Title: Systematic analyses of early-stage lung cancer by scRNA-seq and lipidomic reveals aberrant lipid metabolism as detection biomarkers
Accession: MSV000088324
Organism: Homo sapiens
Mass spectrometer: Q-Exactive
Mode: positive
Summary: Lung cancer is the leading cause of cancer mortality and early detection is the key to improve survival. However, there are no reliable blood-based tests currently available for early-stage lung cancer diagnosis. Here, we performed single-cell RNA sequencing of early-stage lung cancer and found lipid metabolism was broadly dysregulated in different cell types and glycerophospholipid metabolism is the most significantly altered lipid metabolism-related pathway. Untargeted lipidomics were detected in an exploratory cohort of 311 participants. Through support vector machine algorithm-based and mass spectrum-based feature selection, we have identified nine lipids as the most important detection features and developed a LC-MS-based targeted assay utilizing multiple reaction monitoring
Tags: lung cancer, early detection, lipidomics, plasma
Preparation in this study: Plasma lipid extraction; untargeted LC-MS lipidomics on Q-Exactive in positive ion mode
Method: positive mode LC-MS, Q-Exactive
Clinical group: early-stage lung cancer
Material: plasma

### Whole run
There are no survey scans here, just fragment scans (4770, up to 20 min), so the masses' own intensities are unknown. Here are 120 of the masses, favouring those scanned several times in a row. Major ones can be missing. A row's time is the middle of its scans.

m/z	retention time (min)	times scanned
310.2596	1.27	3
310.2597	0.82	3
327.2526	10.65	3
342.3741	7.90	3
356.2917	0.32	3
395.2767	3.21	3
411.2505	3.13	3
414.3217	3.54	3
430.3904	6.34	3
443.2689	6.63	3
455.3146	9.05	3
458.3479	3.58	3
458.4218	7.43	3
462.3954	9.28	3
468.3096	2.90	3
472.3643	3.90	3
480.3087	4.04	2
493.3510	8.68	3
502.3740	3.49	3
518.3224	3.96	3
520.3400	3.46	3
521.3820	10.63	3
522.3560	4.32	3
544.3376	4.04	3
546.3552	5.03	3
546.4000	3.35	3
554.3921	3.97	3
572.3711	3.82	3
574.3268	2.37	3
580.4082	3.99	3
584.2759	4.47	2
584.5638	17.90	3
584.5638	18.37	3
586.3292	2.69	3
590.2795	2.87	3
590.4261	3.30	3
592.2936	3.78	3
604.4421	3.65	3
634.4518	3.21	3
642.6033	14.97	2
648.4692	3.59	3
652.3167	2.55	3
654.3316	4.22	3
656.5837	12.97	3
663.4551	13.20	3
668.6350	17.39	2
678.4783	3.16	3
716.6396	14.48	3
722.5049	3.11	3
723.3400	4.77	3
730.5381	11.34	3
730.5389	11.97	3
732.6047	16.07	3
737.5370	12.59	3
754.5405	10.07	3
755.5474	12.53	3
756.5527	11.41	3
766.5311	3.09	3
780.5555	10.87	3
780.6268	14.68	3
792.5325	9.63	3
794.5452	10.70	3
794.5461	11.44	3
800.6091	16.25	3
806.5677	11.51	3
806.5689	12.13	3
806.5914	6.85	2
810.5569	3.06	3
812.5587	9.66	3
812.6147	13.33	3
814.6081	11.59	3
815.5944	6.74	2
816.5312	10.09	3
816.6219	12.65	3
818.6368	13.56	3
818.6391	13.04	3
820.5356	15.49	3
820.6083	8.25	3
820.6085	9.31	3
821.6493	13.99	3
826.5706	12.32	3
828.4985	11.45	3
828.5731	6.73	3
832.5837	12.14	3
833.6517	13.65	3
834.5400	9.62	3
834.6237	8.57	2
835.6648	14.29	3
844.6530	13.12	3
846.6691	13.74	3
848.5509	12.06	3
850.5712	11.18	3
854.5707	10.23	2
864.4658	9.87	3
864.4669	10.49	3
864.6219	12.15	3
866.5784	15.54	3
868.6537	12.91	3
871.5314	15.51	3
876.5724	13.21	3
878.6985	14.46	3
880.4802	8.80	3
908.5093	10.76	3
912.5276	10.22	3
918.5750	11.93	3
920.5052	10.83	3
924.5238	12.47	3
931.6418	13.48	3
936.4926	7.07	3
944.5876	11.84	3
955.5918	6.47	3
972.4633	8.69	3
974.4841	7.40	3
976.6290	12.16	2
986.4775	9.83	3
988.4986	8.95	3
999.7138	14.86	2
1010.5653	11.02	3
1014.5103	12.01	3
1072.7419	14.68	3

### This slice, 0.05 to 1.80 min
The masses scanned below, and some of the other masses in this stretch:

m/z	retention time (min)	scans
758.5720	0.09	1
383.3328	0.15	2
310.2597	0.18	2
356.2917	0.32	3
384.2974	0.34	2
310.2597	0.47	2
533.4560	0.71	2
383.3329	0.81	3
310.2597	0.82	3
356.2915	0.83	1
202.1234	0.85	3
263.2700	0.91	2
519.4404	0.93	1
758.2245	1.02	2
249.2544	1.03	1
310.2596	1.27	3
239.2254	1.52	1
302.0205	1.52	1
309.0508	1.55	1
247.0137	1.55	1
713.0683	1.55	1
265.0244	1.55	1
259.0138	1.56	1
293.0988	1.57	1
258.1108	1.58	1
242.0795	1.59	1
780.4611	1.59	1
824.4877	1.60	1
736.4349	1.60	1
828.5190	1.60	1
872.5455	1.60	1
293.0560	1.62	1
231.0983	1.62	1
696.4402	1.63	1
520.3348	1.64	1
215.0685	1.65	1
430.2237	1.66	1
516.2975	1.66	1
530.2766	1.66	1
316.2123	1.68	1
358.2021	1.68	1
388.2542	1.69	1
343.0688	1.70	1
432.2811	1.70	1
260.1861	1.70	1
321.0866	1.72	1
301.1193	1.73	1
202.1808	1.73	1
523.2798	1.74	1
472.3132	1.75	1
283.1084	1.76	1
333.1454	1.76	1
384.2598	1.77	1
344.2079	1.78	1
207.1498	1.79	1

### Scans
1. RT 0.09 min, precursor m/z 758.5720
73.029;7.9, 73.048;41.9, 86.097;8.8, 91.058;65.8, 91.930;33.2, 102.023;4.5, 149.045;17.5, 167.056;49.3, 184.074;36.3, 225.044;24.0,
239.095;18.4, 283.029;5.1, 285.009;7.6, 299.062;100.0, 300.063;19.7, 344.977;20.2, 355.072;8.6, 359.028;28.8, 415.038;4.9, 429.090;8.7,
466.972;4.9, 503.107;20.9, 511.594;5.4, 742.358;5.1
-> Tentative composition C42H81NO8P+.

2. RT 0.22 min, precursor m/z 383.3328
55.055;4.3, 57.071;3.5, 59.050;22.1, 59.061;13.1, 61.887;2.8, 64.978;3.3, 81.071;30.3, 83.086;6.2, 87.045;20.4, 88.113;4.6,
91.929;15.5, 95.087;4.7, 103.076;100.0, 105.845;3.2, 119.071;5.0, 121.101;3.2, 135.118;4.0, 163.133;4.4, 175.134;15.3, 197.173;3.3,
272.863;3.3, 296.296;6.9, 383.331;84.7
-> Tentative composition C27H43O+. This spectrum alone may not be enough to confirm it. Some main peaks are unassigned, so the spectrum may be mixed.

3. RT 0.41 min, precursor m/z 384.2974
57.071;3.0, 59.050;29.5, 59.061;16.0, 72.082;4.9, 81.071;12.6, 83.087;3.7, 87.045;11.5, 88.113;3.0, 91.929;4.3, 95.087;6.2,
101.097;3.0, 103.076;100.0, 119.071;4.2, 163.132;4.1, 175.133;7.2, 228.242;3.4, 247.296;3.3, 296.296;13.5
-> Small ions: 95.087 C7H11+, 87.045 C4H7O2+, 81.071 C6H9+, 59.061 C2H7N2+, 59.050 C3H7O+. Ranked ion formulas (unconfirmed): C19H38N5O3+, score 0.30.

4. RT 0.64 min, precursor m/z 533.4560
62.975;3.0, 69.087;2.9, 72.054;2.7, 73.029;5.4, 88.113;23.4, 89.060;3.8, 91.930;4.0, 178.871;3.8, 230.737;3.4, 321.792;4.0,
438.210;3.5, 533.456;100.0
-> The ion is C32H62NaO4+. Another ion of the same compound would help confirm this.

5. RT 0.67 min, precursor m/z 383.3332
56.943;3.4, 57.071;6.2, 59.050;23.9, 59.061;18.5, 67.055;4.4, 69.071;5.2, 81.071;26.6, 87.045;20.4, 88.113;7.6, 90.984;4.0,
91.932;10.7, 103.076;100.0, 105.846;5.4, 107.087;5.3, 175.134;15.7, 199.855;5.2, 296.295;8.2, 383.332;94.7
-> Small ions: 107.087 C8H11+, 88.113 C5H14N+, 87.045 C4H7O2+, 81.071 C6H9+, 69.071 C5H9+, 59.061 C2H7N2+, 59.050 C3H7O+, 57.071 C4H9+.

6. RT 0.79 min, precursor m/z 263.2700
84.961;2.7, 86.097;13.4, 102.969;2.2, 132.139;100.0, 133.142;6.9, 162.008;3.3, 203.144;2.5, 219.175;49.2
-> Tentative composition C14H35N2O2+. Confidence 0.78.
Annotated peaks:
- 86.097 C5H12N+
- 132.139 C7H18NO+

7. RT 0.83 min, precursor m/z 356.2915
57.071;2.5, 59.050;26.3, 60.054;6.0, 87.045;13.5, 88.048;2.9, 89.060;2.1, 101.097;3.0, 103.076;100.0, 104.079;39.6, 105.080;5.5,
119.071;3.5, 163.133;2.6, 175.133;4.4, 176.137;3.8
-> Small ions: 87.045 C4H7O2+, 59.050 C3H7O+.

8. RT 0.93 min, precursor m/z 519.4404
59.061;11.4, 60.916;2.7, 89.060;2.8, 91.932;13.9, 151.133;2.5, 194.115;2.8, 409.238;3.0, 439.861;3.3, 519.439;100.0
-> Tentative composition C31H60NaO4+. Another ion of the same compound would help confirm this.

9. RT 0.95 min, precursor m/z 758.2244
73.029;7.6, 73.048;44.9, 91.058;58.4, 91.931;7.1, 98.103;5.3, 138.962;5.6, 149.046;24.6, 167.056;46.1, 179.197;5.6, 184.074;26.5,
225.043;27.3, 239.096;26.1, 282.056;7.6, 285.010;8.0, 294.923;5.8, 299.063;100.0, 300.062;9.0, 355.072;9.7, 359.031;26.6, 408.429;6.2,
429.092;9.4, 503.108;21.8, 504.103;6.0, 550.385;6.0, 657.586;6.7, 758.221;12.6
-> Likely siloxane background ion. Confidence 0.95.

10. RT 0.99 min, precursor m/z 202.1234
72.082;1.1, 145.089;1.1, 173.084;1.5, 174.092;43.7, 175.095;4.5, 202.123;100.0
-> [M+H]+ of C13H15NO; best candidate, uncertain: 6-ethoxy-2,4-dimethylquinoline, CCOc1ccc2nc(C)cc(C)c2c1. Confidence 0.66.
Possible structures for C13H15NO [M+H]+ (probability):
- 6-ethoxy-2,4-dimethylquinoline, CCOc1ccc2nc(C)cc(C)c2c1 (66%)
- not listed (34%)
Annotated peaks:
- 174.092 C11H12NO+
- 202.123 precursor

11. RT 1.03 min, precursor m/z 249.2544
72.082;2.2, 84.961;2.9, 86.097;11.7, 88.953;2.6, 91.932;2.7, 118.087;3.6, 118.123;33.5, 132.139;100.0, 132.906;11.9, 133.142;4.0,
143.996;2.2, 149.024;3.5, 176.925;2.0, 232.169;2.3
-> Small ions: 132.139 C7H18NO+, 118.123 C6H16NO+.

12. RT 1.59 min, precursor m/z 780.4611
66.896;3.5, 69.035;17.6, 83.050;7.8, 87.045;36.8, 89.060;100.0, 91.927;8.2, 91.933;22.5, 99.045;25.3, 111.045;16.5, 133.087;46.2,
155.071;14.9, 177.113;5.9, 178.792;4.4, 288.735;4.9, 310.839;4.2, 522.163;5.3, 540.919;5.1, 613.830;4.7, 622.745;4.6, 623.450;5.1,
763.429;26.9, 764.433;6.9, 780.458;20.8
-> Small ions: 89.060 C4H9O2+, 87.045 C4H7O2+. Commonly read as 89.060 (polyethylene glycol unit), though other structures fit.

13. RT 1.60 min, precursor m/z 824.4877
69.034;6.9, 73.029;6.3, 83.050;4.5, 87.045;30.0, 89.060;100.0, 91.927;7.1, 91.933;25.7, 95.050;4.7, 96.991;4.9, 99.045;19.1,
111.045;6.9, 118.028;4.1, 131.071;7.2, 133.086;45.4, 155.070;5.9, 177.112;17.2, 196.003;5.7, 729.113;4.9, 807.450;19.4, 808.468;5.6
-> Tentative composition C36H74NO19+. Confidence 0.59.
Possible structures for C36H70O19 [M+NH4]+ (probability):
- OCCOCCOCCOCCOCCOCCOCCOCCOC1COC2C(OCCOCCOCCOCCOCCOCCOCCO)COC12 (in silico) (9%)
- OCCOCCOCCOCCOCCOCCOCCOCCOCCOC1COC2C(OCCOCCOCCOCCOCCOCCO)COC12 (in silico) (3%)
- not listed (88%)
Annotated peaks:
- 69.034 C4H5O+
- 73.029 C3H5O2+
- 83.050 C5H7O+
- 87.045 C4H7O2+
- 89.060 C4H9O2+
- 95.050 C6H7O+
- 99.045 C5H7O2+
- 111.045 C6H7O2+
- 131.071 C6H11O3+
- 133.086 C6H13O3+
- 155.070 C8H11O3+
- 177.112 C8H17O4+

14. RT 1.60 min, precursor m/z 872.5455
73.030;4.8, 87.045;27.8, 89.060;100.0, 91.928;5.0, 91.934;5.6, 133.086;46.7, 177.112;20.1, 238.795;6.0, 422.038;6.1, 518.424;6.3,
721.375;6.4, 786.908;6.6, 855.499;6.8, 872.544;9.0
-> Likely OCCOCCOCCOCCOCCOCCOCCOCCOCCOCCOCCOCCOCCOCCOCCOCCOCCOCCOCCO (C38H78O20, [M+NH4]+). Confidence 0.71. Class: Organooxygen compounds.
Possible structures for C38H78O20 [M+NH4]+ (probability):
- OCCOCCOCCOCCOCCOCCOCCOCCOCCOCCOCCOCCOCCOCCOCCOCCOCCOCCOCCO (71%)
- not listed (29%)
Annotated peaks:
- 73.030 C3H5O2+
- 87.045 C4H7O2+
- 89.060 C4H9O2+ (*CCOCCO)
- 133.086 C6H13O3+ (*CCOCCOCCO)
- 177.112 C8H17O4+ (*CCOCCOCCOCCO)
- 872.544 precursor

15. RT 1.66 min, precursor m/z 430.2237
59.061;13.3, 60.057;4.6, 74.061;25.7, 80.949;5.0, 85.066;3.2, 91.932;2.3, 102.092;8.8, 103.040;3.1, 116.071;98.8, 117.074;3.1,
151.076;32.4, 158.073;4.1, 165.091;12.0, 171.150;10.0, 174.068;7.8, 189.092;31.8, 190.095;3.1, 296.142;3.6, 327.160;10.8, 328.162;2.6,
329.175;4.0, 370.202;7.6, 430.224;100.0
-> The ion is C24H32NO6+. Confidence 1.00.
Possible structures for C24H31NO6 [M]+ (probability):
- COc1ccc(CC2c3cc(OC)c(OC)cc3CC[N+]2(C)CCC(=O)[O-])cc1OC (51%)
- not listed (49%)
Annotated peaks:
- 74.061 C3H8NO+
- 102.092 C5H12NO+
- 116.071 C5H10NO2+
- 151.076 C9H11O2+
- 165.091 C10H13O2+
- 189.092 C12H13O2+
- 327.160 C20H23O4+
- 329.175 C20H25O4+
- 370.202 C22H28NO4+
- 430.224 precursor

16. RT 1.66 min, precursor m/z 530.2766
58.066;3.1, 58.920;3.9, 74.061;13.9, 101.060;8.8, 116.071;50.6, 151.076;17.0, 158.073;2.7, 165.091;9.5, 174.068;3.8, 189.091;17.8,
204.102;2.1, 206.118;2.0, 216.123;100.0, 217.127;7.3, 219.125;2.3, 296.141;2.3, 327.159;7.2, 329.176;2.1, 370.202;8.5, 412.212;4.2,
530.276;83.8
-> Ion C29H40NO8+, likely [M]+ of C29H40NO8; structure open. Confidence 0.94.
Annotated peaks:
- 74.061 C3H8NO+
- 101.060 C5H9O2+
- 116.071 C5H10NO2+
- 151.076 C9H11O2+
- 165.091 C10H13O2+
- 189.091 C12H13O2+
- 216.123 C10H18NO4+
- 327.159 C20H23O4+
- 370.202 C22H28NO4+
- 530.276 precursor

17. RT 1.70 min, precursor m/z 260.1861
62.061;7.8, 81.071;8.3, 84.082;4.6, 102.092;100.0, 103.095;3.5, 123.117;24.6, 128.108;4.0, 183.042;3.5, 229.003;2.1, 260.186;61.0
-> The ion is C13H26NO4+. Confidence 0.96.
Annotated peaks:
- 62.061 C2H8NO+
- 81.071 C6H9+
- 84.082 C5H10N+
- 102.092 C5H12NO+
- 123.117 C9H15+
- 128.108 C7H14NO+
- 260.186 precursor

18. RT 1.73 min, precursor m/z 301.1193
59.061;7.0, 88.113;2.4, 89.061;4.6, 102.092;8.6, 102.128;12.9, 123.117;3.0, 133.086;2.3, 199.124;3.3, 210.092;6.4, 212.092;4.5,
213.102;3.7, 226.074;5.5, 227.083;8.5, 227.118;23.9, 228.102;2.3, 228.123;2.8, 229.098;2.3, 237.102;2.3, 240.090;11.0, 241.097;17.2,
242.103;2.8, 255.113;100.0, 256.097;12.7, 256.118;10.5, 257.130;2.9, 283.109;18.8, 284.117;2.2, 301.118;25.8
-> The ion is C16H17N2O4+. Confidence 1.00.
Annotated peaks:
- 59.061 C2H7N2+
- 210.092 C14H12NO+
- 212.092 C10H14NO4+
- 227.083 C13H11N2O2+
- 227.118 C14H15N2O+
- 241.097 C14H13N2O2+
- 255.113 C15H15N2O2+
- 256.097 C15H14NO3+
- 283.109 C16H15N2O3+
- 301.118 precursor

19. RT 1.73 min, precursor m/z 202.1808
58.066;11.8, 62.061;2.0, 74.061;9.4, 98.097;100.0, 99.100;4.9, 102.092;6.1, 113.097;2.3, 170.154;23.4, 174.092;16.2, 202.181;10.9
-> Ion C11H24NO2+, likely [M+H]+ of C11H23NO2; structure open. Confidence 0.97.
Annotated peaks:
- 58.066 C3H8N+
- 74.061 C3H8NO+
- 98.097 C6H12N+
- 102.092 C5H12NO+
- 170.154 C10H20NO+
- 202.181 precursor

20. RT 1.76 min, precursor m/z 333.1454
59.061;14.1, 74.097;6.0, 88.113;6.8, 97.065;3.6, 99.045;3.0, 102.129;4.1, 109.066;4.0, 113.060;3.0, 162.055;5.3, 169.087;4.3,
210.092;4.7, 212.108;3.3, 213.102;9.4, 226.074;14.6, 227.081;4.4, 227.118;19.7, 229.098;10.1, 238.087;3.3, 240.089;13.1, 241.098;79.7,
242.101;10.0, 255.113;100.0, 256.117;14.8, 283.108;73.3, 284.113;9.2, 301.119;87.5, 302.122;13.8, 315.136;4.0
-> Ion C17H21N2O5+, likely [M+H]+ of C17H20N2O5; structure open. Confidence 0.95.
Annotated peaks:
- 59.061 C2H7N2+
- 74.097 C4H12N+
- 88.113 C5H14N+
- 162.055 C9H8NO2+
- 169.087 C9H13O3+
- 210.092 C14H12NO+
- 213.102 C13H13N2O+
- 226.074 C10H12NO5+
- 227.081 C13H11N2O2+
- 227.118 C14H15N2O+
- 229.098 C13H13N2O2+
- 240.089 C11H14NO5+
- 241.098 C14H13N2O2+
- 255.113 C15H15N2O2+
- 283.108 C16H15N2O3+
- 301.119 C16H17N2O4+
- 315.136 C17H19N2O4+

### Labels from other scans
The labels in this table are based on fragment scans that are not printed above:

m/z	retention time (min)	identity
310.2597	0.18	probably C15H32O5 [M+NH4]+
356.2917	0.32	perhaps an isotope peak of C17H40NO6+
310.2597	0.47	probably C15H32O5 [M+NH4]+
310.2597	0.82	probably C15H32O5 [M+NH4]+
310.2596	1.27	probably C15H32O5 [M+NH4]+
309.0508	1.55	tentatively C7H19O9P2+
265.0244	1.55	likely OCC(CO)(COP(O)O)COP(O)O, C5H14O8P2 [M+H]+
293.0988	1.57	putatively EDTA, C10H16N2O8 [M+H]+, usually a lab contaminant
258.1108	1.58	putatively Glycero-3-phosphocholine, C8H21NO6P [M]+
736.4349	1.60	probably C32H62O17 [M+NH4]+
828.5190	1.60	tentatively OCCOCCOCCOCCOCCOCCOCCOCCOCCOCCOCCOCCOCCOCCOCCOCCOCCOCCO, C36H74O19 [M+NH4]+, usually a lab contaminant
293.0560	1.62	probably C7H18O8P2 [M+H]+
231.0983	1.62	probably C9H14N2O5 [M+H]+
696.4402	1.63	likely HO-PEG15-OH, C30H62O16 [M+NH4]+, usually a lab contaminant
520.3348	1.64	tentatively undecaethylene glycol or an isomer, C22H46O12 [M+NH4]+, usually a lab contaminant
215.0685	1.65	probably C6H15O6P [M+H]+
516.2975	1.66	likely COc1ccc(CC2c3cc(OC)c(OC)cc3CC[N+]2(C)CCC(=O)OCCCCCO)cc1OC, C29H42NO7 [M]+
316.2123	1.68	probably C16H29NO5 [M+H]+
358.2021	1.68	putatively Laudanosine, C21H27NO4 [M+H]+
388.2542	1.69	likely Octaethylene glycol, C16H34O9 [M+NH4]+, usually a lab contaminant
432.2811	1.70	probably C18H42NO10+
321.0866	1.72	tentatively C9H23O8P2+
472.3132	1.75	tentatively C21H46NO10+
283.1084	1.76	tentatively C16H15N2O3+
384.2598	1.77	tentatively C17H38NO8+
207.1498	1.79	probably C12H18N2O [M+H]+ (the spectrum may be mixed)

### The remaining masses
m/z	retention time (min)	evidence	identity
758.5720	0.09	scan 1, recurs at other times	tentatively C42H81NO8P+ (perhaps background, or a peak's tail)
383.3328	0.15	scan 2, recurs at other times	tentatively C27H43O+ (the spectrum may be mixed) (perhaps background, or a peak's tail)
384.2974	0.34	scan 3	not assigned
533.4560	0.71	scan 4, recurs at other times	probably C32H62NaO4+ (perhaps background, or a peak's tail)
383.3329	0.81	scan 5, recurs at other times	not assigned (perhaps background, or a peak's tail)
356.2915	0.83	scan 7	not assigned
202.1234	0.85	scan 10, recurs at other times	tentatively 6-ethoxy-2,4-dimethylquinoline, C13H15NO [M+H]+ (perhaps background, or a peak's tail)
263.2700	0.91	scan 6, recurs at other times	tentatively C14H35N2O2+ (perhaps background, or a peak's tail)
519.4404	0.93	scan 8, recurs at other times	tentatively C31H60NaO4+ (perhaps background, or a peak's tail)
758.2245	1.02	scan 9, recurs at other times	probably a siloxane background ion (perhaps background, or a peak's tail)
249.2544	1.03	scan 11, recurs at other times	not assigned (perhaps background, or a peak's tail)
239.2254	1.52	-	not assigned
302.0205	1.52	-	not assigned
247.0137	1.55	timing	probably [M+H-H2O]+ of the molecule that gives 265.0244 (likely OCC(CO)(COP(O)O)COP(O)O)
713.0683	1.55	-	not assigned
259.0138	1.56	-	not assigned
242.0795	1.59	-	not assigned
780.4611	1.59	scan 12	not assigned
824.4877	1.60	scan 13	tentatively C36H74NO19+
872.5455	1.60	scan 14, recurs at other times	likely OCCOCCOCCOCCOCCOCCOCCOCCOCCOCCOCCOCCOCCOCCOCCOCCOCCOCCOCCO, C38H78O20 [M+NH4]+, usually a lab contaminant (perhaps background, or a peak's tail)
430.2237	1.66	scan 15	C24H32NO6+
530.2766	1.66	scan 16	probably C29H40NO8 [M]+
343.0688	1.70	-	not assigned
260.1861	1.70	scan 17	C13H26NO4+
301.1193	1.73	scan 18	C16H17N2O4+
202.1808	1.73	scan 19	probably C11H23NO2 [M+H]+
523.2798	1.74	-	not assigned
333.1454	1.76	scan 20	probably C17H20N2O5 [M+H]+
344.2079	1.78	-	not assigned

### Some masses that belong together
- At 1.55 min, 2 masses probably come from one molecule, likely OCC(CO)(COP(O)O)COP(O)O (C5H14O8P2): 265.0244 [M+H]+ and 247.0137 [M+H-H2O]+.